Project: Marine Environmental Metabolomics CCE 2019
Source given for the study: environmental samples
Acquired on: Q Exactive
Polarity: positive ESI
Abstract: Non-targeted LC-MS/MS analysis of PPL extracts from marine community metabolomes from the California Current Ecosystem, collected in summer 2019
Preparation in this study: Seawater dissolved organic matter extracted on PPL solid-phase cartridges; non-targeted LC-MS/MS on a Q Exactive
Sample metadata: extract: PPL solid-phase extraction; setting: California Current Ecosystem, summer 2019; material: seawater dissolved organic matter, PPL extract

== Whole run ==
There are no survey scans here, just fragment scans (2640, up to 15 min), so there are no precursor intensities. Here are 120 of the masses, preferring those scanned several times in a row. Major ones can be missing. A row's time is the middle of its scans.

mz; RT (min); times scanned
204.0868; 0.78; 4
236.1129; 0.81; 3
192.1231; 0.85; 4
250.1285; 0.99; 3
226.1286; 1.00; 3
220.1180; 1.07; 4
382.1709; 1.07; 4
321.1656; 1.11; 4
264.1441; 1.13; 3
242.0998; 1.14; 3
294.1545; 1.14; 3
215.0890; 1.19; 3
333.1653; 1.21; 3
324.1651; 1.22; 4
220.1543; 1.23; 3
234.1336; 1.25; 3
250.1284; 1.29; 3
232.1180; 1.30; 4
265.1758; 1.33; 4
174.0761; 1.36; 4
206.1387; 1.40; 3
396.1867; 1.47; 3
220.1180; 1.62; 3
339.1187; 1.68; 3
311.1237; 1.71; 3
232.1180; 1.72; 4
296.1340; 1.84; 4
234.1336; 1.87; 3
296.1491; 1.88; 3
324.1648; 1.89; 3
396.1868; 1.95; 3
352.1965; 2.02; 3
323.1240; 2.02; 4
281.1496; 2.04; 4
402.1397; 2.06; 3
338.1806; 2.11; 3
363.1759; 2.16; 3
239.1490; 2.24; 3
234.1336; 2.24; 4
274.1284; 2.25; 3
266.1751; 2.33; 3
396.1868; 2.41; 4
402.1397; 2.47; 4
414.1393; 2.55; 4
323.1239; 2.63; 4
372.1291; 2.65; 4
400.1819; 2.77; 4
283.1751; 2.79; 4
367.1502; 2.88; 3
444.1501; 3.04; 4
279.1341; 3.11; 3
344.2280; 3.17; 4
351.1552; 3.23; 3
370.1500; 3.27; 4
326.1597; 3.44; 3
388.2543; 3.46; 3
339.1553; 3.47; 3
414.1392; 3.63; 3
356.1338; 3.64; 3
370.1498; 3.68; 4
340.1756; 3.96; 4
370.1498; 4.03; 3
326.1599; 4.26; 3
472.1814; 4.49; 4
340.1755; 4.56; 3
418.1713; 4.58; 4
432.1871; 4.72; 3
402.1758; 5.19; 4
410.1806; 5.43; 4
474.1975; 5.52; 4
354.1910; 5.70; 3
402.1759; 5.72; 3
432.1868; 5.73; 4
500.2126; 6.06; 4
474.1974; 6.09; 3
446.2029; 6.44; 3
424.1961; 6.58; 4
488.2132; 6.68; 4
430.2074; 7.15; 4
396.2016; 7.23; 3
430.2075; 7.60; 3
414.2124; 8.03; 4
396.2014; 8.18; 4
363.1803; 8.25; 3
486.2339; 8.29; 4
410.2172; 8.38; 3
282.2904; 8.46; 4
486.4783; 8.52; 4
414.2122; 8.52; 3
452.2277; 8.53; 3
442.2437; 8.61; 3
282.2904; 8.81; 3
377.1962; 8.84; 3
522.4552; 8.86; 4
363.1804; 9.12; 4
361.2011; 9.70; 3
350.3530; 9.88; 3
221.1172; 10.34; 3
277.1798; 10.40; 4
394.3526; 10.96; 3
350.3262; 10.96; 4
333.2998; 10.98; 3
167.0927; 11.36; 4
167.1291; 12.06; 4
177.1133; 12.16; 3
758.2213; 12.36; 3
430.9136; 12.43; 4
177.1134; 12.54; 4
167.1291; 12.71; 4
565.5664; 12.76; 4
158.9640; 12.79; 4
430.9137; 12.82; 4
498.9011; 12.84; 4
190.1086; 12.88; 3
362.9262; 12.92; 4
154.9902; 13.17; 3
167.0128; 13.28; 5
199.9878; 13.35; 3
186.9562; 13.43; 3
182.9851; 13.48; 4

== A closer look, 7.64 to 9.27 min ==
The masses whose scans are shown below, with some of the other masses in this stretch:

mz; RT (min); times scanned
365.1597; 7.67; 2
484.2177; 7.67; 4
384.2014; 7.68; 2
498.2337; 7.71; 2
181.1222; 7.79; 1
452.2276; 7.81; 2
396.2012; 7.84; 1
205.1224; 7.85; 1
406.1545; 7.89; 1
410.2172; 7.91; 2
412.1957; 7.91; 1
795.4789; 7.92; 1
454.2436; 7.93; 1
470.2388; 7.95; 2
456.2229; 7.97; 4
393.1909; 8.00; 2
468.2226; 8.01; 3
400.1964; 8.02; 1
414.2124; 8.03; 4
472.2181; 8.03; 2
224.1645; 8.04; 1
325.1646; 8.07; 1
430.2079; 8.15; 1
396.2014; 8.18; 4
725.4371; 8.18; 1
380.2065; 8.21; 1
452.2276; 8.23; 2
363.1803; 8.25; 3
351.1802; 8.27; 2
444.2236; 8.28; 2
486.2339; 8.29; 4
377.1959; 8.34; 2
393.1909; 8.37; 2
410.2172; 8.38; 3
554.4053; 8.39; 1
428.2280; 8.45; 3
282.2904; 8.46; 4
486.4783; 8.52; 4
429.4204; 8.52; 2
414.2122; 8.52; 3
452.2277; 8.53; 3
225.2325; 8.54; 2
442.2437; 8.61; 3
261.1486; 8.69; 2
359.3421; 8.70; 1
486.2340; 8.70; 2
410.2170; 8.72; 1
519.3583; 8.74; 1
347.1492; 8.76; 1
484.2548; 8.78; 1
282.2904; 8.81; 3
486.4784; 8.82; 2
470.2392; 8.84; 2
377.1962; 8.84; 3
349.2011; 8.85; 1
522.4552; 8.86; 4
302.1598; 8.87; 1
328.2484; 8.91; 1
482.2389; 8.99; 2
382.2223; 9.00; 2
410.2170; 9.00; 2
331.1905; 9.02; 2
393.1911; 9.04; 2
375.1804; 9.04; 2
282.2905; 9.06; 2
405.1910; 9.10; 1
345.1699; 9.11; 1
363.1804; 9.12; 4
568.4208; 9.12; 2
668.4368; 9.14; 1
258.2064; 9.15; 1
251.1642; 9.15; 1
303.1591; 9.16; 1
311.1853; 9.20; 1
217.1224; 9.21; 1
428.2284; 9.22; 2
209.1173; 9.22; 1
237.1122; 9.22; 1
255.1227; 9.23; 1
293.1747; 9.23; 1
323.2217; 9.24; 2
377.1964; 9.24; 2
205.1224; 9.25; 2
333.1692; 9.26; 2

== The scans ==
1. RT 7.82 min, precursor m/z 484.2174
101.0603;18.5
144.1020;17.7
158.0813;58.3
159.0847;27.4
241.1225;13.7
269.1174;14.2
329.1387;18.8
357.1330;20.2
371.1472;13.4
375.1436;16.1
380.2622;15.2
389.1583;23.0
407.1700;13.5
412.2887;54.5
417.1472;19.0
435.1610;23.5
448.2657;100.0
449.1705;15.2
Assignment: Ion formula C23H34NO10+; adduct and structure open.

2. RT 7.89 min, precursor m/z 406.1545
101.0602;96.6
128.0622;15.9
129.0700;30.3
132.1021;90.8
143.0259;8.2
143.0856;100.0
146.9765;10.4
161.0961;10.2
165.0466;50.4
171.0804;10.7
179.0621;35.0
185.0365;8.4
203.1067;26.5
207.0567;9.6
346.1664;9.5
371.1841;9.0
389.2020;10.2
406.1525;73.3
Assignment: Small ions: 143.0856 C11H11+, 132.1021 C6H14NO2+, 129.0700 C10H9+, 101.0602 C5H9O2+.

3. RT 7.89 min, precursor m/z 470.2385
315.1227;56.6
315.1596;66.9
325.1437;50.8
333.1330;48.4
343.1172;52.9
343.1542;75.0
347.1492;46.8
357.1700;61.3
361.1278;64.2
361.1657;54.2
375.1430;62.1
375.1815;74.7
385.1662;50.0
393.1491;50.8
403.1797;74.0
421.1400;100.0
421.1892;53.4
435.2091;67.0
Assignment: Ion formula C23H36NO9+; adduct and structure open. Much of the strong signal is not assigned to this ion.

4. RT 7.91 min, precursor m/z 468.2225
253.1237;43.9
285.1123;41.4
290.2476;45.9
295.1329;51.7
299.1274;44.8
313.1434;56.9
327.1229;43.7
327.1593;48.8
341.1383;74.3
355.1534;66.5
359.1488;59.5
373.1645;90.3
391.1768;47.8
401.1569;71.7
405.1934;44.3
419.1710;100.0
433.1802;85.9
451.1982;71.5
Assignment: Ion formula C23H34NO9+; adduct and structure open.

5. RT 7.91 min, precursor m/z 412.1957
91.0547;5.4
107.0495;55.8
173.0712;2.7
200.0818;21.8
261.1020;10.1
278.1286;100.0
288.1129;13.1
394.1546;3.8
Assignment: Best ion formula, uncertain: C20H30NO8+. A better scan would help confirm this.

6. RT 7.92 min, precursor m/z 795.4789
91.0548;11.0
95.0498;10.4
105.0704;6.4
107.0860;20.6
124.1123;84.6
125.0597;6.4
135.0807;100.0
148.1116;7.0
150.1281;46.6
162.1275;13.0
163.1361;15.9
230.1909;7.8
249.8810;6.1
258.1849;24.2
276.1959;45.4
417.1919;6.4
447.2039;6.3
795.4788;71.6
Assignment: Small ions: 150.1281 C10H16N+, 135.0807 C9H11O+, 124.1123 C8H14N+, 107.0860 C8H11+, 91.0548 C7H7+.

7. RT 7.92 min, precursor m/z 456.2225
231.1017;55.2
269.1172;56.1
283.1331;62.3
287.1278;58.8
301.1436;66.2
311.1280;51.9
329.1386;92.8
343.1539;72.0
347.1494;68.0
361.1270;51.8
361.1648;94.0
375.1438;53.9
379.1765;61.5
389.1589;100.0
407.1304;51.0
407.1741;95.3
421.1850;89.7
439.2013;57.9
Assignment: Likely formula C22H30O9 ([M+NH4]+, ion C22H34NO9+).

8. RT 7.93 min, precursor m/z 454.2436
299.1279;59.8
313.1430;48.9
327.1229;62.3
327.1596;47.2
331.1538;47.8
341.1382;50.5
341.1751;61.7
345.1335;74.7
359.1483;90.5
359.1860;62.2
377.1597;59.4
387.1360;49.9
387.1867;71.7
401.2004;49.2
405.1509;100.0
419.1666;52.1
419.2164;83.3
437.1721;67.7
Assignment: Likely formula C23H32O8 ([M+NH4]+, ion C23H36NO8+).

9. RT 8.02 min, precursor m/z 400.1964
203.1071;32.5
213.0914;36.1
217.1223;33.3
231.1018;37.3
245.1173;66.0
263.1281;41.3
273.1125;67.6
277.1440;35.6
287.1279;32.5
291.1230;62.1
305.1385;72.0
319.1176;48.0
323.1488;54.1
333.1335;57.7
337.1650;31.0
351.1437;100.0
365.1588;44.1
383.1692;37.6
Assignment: Likely formula C19H26O8 ([M+NH4]+, ion C19H30NO8+). Confidence 0.98.

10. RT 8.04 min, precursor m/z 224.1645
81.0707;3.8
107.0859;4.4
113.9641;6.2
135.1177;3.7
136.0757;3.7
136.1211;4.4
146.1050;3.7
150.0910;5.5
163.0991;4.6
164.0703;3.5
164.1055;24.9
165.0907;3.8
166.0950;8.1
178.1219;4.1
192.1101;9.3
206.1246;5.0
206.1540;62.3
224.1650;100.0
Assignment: Likely formula C13H21NO2 ([M+H]+, ion C13H22NO2+). Confidence 0.85.

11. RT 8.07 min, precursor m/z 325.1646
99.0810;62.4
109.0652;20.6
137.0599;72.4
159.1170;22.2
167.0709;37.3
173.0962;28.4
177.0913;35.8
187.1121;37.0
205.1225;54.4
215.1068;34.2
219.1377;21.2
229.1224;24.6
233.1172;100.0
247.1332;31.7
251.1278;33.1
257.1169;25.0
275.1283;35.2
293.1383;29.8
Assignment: Likely formula C17H24O6 ([M+H]+, ion C17H25O6+). Confidence 0.84.

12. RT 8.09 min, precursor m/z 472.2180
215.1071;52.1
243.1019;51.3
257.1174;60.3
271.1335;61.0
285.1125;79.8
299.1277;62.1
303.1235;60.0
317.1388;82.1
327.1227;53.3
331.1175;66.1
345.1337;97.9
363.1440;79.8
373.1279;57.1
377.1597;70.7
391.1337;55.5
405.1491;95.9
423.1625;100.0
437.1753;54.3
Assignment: Likely formula C22H30O10 ([M+NH4]+, ion C22H34NO10+).

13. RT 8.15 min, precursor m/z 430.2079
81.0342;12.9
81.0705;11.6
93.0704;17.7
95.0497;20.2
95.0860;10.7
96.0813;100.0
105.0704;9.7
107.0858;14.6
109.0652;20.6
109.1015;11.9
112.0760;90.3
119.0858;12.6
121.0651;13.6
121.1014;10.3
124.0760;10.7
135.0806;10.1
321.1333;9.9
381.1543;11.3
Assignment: Best ion formula, uncertain: C20H32NO9+. Confidence 0.56.

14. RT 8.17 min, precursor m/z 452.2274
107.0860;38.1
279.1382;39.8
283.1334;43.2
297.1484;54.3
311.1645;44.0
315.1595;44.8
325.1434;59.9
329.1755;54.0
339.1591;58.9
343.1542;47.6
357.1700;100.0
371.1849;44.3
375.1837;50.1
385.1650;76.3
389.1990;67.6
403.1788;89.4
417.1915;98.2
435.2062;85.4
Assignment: Likely formula C23H30O8 ([M+NH4]+, ion C23H34NO8+).

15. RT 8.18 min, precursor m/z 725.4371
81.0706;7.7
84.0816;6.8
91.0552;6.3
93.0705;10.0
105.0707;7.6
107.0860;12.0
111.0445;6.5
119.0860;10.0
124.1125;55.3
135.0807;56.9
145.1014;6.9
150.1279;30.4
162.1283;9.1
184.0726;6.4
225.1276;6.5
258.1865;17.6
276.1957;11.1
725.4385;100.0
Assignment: Small ions: 150.1279 C10H16N+, 135.0807 C9H11O+, 124.1125 C8H14N+, 107.0860 C8H11+, 93.0705 C7H9+.

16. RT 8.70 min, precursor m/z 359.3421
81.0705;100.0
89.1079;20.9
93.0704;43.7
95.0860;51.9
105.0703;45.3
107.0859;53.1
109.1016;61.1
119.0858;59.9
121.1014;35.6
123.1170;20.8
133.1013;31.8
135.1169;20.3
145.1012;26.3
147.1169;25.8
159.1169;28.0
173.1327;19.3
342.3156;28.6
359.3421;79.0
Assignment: Likely formula C24H42N2 ([M+H]+, ion C24H43N2+). Confidence 0.79.

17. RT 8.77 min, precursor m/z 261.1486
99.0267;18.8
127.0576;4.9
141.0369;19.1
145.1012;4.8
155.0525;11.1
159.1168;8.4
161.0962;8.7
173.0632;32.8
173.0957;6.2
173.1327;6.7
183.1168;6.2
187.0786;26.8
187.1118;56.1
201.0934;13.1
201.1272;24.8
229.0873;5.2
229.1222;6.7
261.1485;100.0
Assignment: Ion formula C16H21O3+; adduct and structure open. Confidence 1.00.

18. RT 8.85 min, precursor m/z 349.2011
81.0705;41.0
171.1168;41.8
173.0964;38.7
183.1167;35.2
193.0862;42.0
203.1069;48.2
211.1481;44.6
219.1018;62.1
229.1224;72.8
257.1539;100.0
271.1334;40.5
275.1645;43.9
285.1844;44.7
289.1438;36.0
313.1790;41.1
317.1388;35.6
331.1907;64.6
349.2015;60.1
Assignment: Likely formula C20H28O5 ([M+H]+, ion C20H29O5+). Confidence 0.87.

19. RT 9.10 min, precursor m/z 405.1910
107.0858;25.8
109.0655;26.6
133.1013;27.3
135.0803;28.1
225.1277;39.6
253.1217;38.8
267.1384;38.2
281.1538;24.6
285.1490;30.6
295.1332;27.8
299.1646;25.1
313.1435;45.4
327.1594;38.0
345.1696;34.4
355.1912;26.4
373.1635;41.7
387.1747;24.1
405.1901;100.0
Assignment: Ion formula C22H29O7+; adduct and structure open. Confidence 0.99.

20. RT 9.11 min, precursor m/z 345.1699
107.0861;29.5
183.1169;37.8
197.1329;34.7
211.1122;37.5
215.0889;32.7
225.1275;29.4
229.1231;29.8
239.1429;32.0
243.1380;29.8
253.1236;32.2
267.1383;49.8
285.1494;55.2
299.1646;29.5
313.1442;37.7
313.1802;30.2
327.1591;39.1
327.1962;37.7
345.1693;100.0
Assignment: Ion formula C20H25O5+; adduct and structure open. Confidence 0.99.

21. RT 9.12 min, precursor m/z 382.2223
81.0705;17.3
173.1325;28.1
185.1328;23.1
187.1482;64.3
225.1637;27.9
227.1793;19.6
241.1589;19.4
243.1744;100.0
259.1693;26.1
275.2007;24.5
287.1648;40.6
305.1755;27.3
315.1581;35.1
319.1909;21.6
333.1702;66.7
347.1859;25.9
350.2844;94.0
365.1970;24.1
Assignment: Likely formula C20H28O6 ([M+NH4]+, ion C20H32NO6+). Confidence 0.98.

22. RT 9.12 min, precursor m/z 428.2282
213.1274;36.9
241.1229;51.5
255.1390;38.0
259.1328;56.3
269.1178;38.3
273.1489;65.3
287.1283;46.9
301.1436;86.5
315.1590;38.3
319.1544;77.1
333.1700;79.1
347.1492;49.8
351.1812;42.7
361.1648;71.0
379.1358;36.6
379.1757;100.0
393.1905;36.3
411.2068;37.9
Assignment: Likely formula C21H30O8 ([M+NH4]+, ion C21H34NO8+). Confidence 0.98.

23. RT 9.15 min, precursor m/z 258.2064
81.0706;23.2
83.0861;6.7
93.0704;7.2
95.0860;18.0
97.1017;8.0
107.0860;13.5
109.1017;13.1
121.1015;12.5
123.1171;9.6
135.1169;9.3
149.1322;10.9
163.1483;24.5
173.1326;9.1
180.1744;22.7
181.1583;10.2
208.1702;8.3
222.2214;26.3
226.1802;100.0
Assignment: Likely formula C14H27NO3 ([M+H]+, ion C14H28NO3+). Confidence 0.97. Class: Fatty Acyls.
Structure candidates for C14H27NO3 [M+H]+, most likely first: COC(=O)CCCCCCCCCCCC(N)=O (in silico): 9%; 14-amino-14-oxotetradecanoic acid, NC(=O)CCCCCCCCCCCCC(=O)O (in silico): 3%; none of these: 88%

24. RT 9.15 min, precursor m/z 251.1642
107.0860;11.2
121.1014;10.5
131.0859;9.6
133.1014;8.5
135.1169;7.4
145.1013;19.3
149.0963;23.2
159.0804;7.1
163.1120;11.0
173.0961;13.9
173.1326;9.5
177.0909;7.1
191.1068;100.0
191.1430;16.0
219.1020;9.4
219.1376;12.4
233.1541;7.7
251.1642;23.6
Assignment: Likely formula C15H22O3 ([M+H]+, ion C15H23O3+). Confidence 0.85.

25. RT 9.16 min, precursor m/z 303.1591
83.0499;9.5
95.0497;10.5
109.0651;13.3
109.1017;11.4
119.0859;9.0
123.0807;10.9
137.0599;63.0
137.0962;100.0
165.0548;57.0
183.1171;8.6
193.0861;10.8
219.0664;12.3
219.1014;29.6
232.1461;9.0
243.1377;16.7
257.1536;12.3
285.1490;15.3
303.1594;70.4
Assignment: Ion formula C18H23O4+; adduct and structure open. Confidence 1.00.

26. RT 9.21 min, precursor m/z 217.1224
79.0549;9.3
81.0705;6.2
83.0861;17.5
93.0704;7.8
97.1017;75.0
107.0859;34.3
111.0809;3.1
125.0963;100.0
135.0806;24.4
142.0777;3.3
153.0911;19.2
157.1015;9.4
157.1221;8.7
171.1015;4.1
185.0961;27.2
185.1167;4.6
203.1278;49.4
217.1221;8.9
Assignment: Ion formula C14H17O2+; adduct and structure open. Confidence 0.99.

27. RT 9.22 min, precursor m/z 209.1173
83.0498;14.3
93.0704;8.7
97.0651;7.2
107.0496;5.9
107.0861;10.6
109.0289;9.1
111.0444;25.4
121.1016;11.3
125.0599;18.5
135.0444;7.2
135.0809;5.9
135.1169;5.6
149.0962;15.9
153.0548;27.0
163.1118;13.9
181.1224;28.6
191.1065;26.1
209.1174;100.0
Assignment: Ion formula C12H17O3+; adduct and structure open. Confidence 1.00.

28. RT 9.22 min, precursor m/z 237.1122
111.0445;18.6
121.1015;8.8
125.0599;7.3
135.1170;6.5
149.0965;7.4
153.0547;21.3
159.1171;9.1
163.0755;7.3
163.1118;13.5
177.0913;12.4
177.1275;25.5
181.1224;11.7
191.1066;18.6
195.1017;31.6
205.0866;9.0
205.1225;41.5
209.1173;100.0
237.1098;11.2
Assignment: Ion formula C13H17O4+; adduct and structure open. Confidence 0.99.

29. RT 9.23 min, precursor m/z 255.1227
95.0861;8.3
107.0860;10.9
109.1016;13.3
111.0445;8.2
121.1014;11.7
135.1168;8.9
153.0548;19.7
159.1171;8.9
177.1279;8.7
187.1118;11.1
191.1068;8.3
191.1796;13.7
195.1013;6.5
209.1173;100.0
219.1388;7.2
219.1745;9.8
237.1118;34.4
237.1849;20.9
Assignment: Likely formula C13H18O5 ([M+H]+, ion C13H19O5+). Confidence 0.97.

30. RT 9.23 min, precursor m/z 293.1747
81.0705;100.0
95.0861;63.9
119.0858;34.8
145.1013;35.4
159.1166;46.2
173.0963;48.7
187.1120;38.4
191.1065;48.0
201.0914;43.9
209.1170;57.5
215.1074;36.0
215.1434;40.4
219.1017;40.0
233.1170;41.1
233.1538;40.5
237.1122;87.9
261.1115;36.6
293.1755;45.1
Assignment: Ion formula C17H25O4+; adduct and structure open. Confidence 0.99.

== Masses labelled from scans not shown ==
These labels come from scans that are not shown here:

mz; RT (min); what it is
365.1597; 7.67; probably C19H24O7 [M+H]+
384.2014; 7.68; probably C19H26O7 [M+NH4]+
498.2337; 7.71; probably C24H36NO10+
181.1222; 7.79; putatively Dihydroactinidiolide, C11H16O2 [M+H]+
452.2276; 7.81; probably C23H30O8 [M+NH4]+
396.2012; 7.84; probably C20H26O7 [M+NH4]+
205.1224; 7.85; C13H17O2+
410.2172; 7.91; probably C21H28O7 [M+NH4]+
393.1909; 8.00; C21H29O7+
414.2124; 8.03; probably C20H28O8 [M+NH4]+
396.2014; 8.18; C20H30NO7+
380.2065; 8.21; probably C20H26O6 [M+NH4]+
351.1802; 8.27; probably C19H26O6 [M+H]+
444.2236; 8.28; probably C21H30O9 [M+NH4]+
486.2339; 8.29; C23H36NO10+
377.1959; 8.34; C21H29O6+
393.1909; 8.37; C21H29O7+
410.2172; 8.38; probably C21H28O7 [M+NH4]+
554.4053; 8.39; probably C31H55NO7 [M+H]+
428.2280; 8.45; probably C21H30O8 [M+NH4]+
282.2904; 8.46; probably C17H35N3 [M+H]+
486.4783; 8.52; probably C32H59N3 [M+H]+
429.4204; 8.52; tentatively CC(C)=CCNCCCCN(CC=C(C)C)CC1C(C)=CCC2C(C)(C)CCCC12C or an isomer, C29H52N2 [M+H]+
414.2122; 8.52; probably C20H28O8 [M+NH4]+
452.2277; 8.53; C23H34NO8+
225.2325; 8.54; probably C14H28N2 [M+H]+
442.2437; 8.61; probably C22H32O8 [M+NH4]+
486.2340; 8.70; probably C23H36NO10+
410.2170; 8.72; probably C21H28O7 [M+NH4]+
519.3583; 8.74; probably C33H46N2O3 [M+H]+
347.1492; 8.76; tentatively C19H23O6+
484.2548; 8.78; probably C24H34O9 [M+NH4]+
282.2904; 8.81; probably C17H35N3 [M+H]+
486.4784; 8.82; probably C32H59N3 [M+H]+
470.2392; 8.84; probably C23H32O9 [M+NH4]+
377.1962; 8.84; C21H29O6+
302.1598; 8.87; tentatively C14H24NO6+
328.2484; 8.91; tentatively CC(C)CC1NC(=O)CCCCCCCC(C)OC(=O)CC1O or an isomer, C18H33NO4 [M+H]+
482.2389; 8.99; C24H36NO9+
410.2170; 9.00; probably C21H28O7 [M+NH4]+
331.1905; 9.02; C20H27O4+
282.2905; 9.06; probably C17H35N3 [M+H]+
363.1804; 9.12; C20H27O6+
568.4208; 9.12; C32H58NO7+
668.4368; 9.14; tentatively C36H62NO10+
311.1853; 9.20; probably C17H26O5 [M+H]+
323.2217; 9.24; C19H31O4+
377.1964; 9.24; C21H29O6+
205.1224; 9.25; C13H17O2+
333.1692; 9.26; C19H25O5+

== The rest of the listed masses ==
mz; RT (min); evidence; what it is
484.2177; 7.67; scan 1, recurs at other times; probably C23H34NO10+ (perhaps background, or a peak's tail)
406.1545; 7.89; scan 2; unassigned
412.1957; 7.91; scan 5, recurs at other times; tentatively C20H30NO8+ (perhaps background, or a peak's tail)
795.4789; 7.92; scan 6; unassigned
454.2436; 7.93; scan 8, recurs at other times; probably C23H32O8 [M+NH4]+ (perhaps background, or a peak's tail)
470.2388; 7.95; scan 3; probably C23H36NO9+ (the spectrum may be mixed)
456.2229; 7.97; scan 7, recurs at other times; probably C22H30O9 [M+NH4]+ (perhaps background, or a peak's tail)
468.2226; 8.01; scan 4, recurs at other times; probably C23H34NO9+ (perhaps background, or a peak's tail)
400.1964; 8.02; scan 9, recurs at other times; probably C19H26O8 [M+NH4]+ (perhaps background, or a peak's tail)
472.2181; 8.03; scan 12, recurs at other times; probably C22H30O10 [M+NH4]+ (perhaps background, or a peak's tail)
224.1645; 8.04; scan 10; probably C13H21NO2 [M+H]+
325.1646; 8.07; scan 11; probably C17H24O6 [M+H]+
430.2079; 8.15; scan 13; tentatively C20H32NO9+
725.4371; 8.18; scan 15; unassigned
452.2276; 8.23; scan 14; probably C23H30O8 [M+NH4]+
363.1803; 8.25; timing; probably [M+H]+ of the molecule that gives 380.2065 (C20H26O6)
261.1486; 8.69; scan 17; C16H21O3+
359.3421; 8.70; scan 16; probably C24H42N2 [M+H]+
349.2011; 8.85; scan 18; probably C20H28O5 [M+H]+
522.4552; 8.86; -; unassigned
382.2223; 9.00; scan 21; probably C20H28O6 [M+NH4]+
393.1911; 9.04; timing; probably [M+H]+ of the molecule that gives 410.2170 (C21H28O7)
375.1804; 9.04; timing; probably [M+H-H2O]+ of the molecule that gives 410.2170 (C21H28O7)
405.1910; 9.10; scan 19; C22H29O7+
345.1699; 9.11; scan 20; C20H25O5+
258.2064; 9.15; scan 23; probably C14H27NO3 [M+H]+
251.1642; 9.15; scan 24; probably C15H22O3 [M+H]+
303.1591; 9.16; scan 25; C18H23O4+
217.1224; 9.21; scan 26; C14H17O2+
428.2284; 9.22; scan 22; probably C21H30O8 [M+NH4]+
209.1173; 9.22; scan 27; C12H17O3+
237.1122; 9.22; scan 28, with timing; probably [M+H-H2O]+ of the molecule that gives 255.1227 (C13H18O5)
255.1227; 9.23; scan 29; probably C13H18O5 [M+H]+
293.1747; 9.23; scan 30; C17H25O4+

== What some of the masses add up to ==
- At 8.21 min, 2 masses probably come from one molecule, C20H26O6: 380.2065 [M+NH4]+ and 363.1803 [M+H]+.
- At 9.00 min, 3 masses probably come from one molecule, C21H28O7: 410.2170 [M+NH4]+, 393.1911 [M+H]+ and 375.1804 [M+H-H2O]+.
- At 9.23 min, 2 masses probably come from one molecule, C13H18O5: 255.1227 [M+H]+ and 237.1122 [M+H-H2O]+.